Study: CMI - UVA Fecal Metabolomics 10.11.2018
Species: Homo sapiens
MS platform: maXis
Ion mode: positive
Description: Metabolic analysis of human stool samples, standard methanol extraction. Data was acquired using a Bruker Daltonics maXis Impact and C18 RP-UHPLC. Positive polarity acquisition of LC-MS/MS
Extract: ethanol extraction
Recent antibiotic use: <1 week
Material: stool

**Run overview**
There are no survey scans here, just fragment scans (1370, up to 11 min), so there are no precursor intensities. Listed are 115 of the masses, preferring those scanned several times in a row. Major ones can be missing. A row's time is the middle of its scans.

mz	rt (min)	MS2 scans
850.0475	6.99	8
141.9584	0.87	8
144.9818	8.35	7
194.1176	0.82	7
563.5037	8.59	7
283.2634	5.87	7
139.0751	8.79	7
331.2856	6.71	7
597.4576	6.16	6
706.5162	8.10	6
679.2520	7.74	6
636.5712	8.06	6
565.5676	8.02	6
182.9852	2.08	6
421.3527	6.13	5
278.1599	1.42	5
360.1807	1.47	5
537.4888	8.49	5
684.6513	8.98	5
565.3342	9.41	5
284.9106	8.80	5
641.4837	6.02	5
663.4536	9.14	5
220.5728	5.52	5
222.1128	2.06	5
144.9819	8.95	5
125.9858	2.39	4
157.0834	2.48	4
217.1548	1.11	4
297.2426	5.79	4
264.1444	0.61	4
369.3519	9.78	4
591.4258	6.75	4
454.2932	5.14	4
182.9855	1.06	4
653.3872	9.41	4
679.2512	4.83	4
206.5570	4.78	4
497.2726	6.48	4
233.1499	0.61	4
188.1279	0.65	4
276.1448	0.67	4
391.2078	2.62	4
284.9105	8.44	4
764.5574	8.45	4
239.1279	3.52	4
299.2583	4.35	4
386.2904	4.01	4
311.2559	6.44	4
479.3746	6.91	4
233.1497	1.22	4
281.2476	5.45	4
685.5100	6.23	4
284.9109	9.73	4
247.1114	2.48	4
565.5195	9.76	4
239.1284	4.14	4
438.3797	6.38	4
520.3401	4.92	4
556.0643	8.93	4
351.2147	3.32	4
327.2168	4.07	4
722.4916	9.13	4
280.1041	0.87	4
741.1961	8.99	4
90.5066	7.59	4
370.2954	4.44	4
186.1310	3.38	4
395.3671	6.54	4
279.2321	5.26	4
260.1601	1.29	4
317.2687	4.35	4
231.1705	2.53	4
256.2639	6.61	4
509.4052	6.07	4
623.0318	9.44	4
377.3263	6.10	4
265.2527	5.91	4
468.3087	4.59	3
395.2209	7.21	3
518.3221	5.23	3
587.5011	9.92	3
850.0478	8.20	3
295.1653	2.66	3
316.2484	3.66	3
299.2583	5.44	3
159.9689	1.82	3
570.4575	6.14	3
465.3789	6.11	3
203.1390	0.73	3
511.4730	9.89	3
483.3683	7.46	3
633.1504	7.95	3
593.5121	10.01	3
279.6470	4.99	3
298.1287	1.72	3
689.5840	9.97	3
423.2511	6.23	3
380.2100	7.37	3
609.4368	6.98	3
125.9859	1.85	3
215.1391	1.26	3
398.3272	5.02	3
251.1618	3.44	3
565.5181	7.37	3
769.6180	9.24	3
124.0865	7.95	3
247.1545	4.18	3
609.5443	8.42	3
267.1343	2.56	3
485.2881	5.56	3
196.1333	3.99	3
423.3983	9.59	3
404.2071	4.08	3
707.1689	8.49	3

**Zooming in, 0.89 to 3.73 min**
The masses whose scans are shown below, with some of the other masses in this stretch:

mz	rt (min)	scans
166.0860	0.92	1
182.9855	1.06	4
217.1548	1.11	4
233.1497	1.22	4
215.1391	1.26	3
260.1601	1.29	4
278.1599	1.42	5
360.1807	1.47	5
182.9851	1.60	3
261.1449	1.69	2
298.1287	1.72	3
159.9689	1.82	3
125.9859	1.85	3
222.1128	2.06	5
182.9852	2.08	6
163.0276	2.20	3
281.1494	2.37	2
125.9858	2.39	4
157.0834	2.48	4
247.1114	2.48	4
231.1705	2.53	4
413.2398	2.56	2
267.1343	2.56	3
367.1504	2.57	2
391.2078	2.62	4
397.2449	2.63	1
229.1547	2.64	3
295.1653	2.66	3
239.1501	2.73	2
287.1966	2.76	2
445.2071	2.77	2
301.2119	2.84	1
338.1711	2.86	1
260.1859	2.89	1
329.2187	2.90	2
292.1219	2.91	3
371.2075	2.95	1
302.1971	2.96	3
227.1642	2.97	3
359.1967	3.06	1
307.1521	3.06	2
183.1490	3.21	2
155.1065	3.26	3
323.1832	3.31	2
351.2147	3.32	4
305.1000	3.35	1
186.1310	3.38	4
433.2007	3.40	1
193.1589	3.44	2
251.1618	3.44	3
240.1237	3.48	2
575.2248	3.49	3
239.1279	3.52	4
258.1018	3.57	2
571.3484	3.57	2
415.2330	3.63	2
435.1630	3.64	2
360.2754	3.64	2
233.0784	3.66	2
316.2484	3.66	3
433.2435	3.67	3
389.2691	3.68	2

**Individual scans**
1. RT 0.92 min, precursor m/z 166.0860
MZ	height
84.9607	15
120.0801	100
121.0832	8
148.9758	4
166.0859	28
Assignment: The ion is C9H12NO2+.
Peaks: 120.0801: C8H10N+ (CH2O2 lost); 166.0859: C9H12NO2+ (precursor)

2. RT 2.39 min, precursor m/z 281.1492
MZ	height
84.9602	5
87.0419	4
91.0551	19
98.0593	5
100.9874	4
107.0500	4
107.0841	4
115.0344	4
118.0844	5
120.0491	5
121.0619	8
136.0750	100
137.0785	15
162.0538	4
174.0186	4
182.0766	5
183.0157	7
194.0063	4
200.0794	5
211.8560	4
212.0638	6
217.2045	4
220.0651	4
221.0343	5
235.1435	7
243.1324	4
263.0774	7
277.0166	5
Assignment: Ion C14H21N2O4+, likely [M+H]+ of C14H20N2O4; structure open. Class: Carboxylic acids and derivatives.
Peaks: 98.0593: C5H8NO+; 136.0750: C8H10NO+; 162.0538: C9H8NO2+; 235.1435: C13H19N2O2+ (CH2O2 lost)
Candidates for C14H20N2O4 [M+H]+, with the chance of each: Tyrosyl-Valine, CC(C)C(NC(=O)C(N)Cc1ccc(O)cc1)C(=O)O (0.08); CCCC(NC(=O)C(N)Cc1ccc(O)cc1)C(=O)O (in silico) (0.04); other (0.88)

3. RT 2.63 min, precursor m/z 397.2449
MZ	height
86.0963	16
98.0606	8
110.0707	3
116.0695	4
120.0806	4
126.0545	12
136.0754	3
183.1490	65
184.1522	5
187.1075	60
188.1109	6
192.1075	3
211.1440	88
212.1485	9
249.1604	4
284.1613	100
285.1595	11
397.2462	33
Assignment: Ion C19H33N4O5+, likely [M+H]+ of C19H32N4O5; structure open. Class: Polypeptides.
Peaks: 86.0963: C5H12N+; 98.0606: C5H8NO+; 126.0545: C6H8NO2+; 183.1490: C10H19N2O+; 187.1075: C8H15N2O3+; 211.1440: C11H19N2O2+; 285.1595: C17H21N2O2+; 397.2462: C19H33N4O5+ (precursor)
Candidates for C19H32N4O5 [M+H]+, with the chance of each: CCC(C)C(N)C(=O)N1CCCC1C(=O)N1CCCC1C(=O)NC(C)C(=O)O (in silico) (0.09); CC(C)CC(N)C(=O)N1CCCC1C(=O)N1CCCC1C(=O)NC(C)C(=O)O (in silico) (0.08); other (0.83)

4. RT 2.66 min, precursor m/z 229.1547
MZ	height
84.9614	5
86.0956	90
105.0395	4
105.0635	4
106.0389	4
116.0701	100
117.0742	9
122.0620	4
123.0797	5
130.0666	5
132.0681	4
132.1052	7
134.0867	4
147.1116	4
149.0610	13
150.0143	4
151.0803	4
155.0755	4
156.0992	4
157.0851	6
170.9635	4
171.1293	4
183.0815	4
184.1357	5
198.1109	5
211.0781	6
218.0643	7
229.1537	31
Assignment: Ion C11H21N2O3+, likely [M+H]+ of C11H20N2O3; structure open.
Peaks: 86.0956: C5H12N+; 116.0701: C5H10NO2+; 123.0797: C8H11O+; 157.0851: C8H13O3+ (C3H8N2 lost); 229.1537: C11H21N2O3+ (precursor)
Candidates for C11H20N2O3 [M+H]+, with the chance of each: H-Ile-Pro-OH, CCC(C)C(N)C(=O)N1CCCC1C(=O)O (0.14); Leucylproline, CC(C)CC(N)C(=O)N1CCCC1C(=O)O (0.10); other (0.76)

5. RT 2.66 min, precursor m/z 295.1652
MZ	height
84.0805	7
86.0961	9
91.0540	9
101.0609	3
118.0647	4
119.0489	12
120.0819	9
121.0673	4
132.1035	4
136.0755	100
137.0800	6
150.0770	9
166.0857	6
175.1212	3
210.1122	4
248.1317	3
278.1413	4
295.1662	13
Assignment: [M+H]+ of C15H22N2O4. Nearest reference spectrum H-Tyr-Leu-OH, CC(C)CC(NC(=O)C(N)Cc1ccc(O)cc1)C(=O)O; the fit is partial, so an isomer is as likely. Could also be H-Tyr-Ile-OH (CCC(C)C(NC(=O)C(N)Cc1ccc(O)cc1)C(=O)O). (Organic acids and derivatives / Carboxylic acids and derivatives).
Peaks: 84.0805: C5H10N+; 86.0961: C5H12N+; 91.0540: C7H7+; 119.0489: C8H7O+; 136.0755: C8H10NO+; 166.0857: C9H12NO2+; 295.1662: C15H23N2O4+ (precursor)

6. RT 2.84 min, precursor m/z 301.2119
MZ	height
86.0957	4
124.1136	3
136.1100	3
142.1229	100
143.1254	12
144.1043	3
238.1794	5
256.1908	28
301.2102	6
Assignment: Ion C15H29N2O4+, likely [M+H]+ of C15H28N2O4; structure open.
Peaks: 142.1229: C8H16NO+; 238.1794: C14H24NO2+ (CH5NO2 lost); 256.1908: C14H26NO3+ (CH3NO lost); 301.2102: C15H29N2O4+ (precursor)

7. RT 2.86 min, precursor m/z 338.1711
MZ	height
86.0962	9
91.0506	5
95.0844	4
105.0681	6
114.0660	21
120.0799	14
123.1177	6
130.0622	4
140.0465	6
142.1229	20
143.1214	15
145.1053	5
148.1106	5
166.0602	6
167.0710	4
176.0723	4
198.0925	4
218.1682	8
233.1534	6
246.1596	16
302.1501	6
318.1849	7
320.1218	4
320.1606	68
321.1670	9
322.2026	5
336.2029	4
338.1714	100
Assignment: Ion C16H24N3O5+, likely [M+H]+ of C16H23N3O5; structure open.
Peaks: 86.0962: C5H12N+; 91.0506: C2H7N2O2+; 95.0844: C7H11+; 114.0660: C4H8N3O+; 120.0799: C8H10N+; 142.1229: C8H16NO+; 148.1106: C10H14N+; 166.0602: C7H8N3O2+; 233.1534: C15H21O2+; 246.1596: C14H20N3O+ (C2H4O4 lost); 302.1501: C16H20N3O3+ (2 H2O lost); 320.1606: C16H22N3O4+ (H2O lost); 338.1714: C16H24N3O5+ (precursor)

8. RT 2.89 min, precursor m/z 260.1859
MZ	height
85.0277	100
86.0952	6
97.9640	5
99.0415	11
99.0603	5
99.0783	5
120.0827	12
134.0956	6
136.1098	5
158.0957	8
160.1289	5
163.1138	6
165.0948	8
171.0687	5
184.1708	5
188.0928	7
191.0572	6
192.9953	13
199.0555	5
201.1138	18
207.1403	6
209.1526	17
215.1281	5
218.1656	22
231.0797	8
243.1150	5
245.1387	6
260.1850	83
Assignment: The ion is C13H26NO4+.
Peaks: 85.0277: C4H5O2+; 86.0952: C5H12N+; 134.0956: C9H12N+; 158.0957: C11H12N+; 215.1281: C11H19O4+ (C2H7N lost); 260.1850: C13H26NO4+ (precursor)

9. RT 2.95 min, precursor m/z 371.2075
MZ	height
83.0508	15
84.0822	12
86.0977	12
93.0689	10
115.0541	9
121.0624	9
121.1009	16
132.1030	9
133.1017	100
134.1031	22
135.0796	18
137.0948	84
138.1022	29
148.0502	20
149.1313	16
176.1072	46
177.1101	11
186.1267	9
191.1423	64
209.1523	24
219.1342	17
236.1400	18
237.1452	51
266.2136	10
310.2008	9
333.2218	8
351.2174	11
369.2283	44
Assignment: Fragments with one fitting formula: 138.1022 C7H12N3+, 121.1009 C9H13+, 115.0541 C9H7+. Formula: undetermined. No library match.

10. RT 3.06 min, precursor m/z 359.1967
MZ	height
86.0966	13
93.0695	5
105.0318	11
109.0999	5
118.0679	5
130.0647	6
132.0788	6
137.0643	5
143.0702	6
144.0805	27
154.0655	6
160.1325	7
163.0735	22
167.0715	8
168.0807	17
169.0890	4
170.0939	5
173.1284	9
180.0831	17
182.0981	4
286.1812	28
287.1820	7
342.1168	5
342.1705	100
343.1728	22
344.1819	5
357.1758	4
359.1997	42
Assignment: Ion formula probably C20H27N2O4+.

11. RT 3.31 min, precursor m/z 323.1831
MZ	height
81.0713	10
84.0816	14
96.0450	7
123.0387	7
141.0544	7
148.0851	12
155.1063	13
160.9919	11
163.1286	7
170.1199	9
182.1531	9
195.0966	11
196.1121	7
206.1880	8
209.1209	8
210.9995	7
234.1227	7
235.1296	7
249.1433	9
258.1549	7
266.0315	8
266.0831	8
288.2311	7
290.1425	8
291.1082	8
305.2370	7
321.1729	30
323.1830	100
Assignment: Fragments with one fitting formula: 155.1063 C9H15O2+, 141.0544 C7H9O3+. Formula: undetermined. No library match.

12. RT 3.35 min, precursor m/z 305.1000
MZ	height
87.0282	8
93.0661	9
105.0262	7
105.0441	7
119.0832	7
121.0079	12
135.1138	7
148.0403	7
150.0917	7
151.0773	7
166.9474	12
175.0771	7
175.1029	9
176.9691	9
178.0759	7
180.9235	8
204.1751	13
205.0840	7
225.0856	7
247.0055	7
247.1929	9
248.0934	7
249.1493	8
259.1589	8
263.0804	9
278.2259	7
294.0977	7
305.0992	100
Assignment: Ion formula probably C14H18NaO6+. This ion alone may not settle the call.

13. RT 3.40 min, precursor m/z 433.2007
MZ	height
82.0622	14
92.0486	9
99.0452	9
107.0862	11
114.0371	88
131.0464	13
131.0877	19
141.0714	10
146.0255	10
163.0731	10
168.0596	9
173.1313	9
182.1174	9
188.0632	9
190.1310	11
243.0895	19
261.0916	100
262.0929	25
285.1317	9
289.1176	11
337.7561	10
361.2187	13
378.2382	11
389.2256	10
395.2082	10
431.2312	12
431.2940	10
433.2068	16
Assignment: Fragments with one fitting formula: 173.1313 C13H17+, 92.0486 C6H6N+. Formula: undetermined. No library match.

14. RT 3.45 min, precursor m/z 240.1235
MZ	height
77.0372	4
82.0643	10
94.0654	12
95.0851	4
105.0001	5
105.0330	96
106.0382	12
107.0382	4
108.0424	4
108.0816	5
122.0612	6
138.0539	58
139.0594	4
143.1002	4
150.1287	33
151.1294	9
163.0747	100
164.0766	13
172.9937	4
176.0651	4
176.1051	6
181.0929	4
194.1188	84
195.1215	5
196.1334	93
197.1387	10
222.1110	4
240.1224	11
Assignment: Ion C12H18NO4+, likely [M+H]+ of C12H17NO4; structure open.
Peaks: 82.0643: C5H8N+; 94.0654: C6H8N+; 95.0851: C7H11+; 105.0330: C7H5O+; 138.0539: C7H8NO2+; 163.0747: C10H11O2+ (C2H7NO2 lost); 196.1334: C11H18NO2+ (CO2 lost); 240.1224: C12H18NO4+ (precursor)

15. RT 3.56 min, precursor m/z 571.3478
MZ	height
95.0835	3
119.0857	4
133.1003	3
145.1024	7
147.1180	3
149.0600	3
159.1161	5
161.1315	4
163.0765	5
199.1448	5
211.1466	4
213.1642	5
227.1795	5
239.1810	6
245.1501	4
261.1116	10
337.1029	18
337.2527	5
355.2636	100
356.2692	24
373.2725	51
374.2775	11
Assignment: Ion C30H51O10+, likely [M+H]+ of C30H50O10; structure open. Some main peaks are unassigned, so the spectrum may be mixed.

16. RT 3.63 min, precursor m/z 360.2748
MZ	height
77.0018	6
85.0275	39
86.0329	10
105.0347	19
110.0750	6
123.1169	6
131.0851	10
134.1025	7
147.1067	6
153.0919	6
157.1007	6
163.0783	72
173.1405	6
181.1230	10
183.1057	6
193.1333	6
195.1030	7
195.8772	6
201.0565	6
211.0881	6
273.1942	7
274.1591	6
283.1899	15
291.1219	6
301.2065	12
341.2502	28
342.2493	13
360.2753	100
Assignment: Ion formula probably C19H38NO5+. This scan alone may not settle the call.

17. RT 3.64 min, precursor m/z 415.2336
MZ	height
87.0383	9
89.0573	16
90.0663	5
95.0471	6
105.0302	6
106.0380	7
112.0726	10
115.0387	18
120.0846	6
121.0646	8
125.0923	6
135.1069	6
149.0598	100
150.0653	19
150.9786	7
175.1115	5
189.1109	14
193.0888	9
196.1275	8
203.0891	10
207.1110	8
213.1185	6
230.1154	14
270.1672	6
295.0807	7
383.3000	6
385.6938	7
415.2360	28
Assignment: Ion formula probably C21H35O8+. This scan alone may not settle the call.
Peaks: 115.0387: C5H7O3+; 121.0646: C8H9O+; 149.0598: C9H9O2+; 175.1115: C12H15O+; 189.1109: C9H17O4+; 415.2360: C21H35O8+ (precursor)

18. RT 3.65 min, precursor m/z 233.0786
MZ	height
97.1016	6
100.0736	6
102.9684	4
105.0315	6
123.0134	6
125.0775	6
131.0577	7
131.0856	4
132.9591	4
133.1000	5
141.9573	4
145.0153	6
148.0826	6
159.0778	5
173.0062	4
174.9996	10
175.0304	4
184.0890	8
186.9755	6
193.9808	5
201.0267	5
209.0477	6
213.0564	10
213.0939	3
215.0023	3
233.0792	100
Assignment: Ion formula probably C11H14NaO4+. This scan alone may not settle the call.

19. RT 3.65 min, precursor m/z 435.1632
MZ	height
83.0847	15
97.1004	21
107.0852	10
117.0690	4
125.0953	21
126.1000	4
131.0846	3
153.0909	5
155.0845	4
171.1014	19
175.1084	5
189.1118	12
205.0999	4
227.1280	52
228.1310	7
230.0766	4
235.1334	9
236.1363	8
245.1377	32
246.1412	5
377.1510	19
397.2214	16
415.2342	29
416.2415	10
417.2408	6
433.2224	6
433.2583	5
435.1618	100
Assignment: Ion formula probably C20H28NaO9+. This ion alone may not settle the call.
Peaks: 83.0847: C6H11+; 97.1004: C7H13+; 107.0852: C8H11+; 117.0690: C9H9+; 125.0953: C8H13O+; 131.0846: C10H11+; 153.0909: C9H13O2+; 155.0845: C12H11+; 171.1014: C9H15O3+; 175.1084: C10H16NaO+; 189.1118: C9H17O4+; 205.0999: C16H13+; 227.1280: C12H19O4+; 245.1377: C12H21O5+; 435.1618: C20H28NaO9+ (precursor)

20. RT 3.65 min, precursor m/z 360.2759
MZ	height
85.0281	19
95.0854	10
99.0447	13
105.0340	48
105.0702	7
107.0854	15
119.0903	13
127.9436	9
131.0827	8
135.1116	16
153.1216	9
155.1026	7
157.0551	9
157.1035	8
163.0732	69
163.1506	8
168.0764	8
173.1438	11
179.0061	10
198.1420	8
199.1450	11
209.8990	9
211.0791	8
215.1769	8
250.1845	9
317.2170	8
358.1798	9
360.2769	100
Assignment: Fragments with one fitting formula: 107.0854 C8H11+, 105.0702 C8H9+, 95.0854 C7H11+, 85.0281 C4H5O2+. Formula: undetermined. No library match.

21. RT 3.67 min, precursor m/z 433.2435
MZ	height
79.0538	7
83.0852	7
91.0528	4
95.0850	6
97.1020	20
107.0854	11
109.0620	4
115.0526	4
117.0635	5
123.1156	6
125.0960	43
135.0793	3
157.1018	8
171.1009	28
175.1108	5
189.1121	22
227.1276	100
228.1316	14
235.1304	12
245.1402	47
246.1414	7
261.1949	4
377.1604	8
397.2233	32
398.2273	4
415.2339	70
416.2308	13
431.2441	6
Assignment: Ion formula probably C21H37O9+. This scan alone may not settle the call.

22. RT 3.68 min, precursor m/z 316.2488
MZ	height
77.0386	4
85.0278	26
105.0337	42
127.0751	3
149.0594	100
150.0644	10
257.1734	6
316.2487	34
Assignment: Ion formula probably C17H34NO4+.
Peaks: 77.0386: C6H5+; 85.0278: C4H5O2+; 105.0337: C7H5O+; 149.0594: C9H9O2+; 257.1734: C14H25O4+ (C3H9N lost); 316.2487: C17H34NO4+ (precursor)

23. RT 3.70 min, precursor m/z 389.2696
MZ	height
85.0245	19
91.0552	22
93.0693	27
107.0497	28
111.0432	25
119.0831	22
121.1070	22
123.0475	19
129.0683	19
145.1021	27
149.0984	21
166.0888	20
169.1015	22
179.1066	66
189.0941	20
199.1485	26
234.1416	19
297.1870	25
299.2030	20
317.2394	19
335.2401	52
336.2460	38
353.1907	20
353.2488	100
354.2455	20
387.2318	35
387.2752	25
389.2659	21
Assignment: The ion is C24H37O4+. This scan alone may not settle the call. Some main peaks are unassigned, so the spectrum may be mixed.

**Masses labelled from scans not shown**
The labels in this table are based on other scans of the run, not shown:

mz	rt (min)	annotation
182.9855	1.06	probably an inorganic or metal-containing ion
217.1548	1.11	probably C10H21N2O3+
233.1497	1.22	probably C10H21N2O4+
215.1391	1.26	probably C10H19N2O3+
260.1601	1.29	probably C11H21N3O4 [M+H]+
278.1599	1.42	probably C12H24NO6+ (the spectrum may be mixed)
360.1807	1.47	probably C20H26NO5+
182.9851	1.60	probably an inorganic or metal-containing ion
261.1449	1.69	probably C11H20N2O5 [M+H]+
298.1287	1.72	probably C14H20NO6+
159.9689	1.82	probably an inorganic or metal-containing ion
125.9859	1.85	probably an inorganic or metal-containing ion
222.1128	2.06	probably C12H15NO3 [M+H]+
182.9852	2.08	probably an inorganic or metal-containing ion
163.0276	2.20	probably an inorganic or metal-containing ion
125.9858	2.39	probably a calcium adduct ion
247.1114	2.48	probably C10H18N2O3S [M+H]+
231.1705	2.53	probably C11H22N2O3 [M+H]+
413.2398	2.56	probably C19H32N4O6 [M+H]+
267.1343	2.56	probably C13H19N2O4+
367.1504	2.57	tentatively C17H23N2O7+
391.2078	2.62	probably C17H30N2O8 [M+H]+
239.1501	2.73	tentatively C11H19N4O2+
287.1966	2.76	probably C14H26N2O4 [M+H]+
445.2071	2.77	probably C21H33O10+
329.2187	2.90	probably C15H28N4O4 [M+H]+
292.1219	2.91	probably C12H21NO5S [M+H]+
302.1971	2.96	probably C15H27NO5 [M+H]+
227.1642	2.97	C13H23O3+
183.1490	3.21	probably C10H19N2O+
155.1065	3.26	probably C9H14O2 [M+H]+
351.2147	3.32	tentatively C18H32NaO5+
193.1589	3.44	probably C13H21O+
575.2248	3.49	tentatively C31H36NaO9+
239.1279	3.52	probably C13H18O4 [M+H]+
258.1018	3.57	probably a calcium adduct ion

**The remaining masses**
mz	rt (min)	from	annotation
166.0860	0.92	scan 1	C9H12NO2+
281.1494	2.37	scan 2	probably C14H20N2O4 [M+H]+
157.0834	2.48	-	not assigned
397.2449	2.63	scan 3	probably C19H32N4O5 [M+H]+
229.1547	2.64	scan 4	probably C11H20N2O3 [M+H]+
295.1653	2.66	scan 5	tentatively H-Tyr-Leu-OH or an isomer, C15H22N2O4 [M+H]+
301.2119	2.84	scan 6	probably C15H28N2O4 [M+H]+
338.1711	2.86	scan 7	probably C16H23N3O5 [M+H]+
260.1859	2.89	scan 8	C13H26NO4+
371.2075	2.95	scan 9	not assigned
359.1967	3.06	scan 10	tentatively C20H27N2O4+
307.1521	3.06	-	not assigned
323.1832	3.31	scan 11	not assigned
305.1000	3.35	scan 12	tentatively C14H18NaO6+
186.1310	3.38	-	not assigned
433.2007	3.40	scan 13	not assigned
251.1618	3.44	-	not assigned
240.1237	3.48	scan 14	probably C12H17NO4 [M+H]+
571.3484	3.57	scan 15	probably C30H50O10 [M+H]+ (the spectrum may be mixed)
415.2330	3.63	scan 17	tentatively C21H35O8+
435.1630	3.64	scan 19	tentatively C20H28NaO9+
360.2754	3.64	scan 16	tentatively C19H38NO5+
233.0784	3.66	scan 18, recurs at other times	tentatively C11H14NaO4+ (perhaps background, or a peak's tail)
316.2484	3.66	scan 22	tentatively C17H34NO4+
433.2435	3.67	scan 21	tentatively C21H37O9+
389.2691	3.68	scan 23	probably C24H37O4+ (the spectrum may be mixed)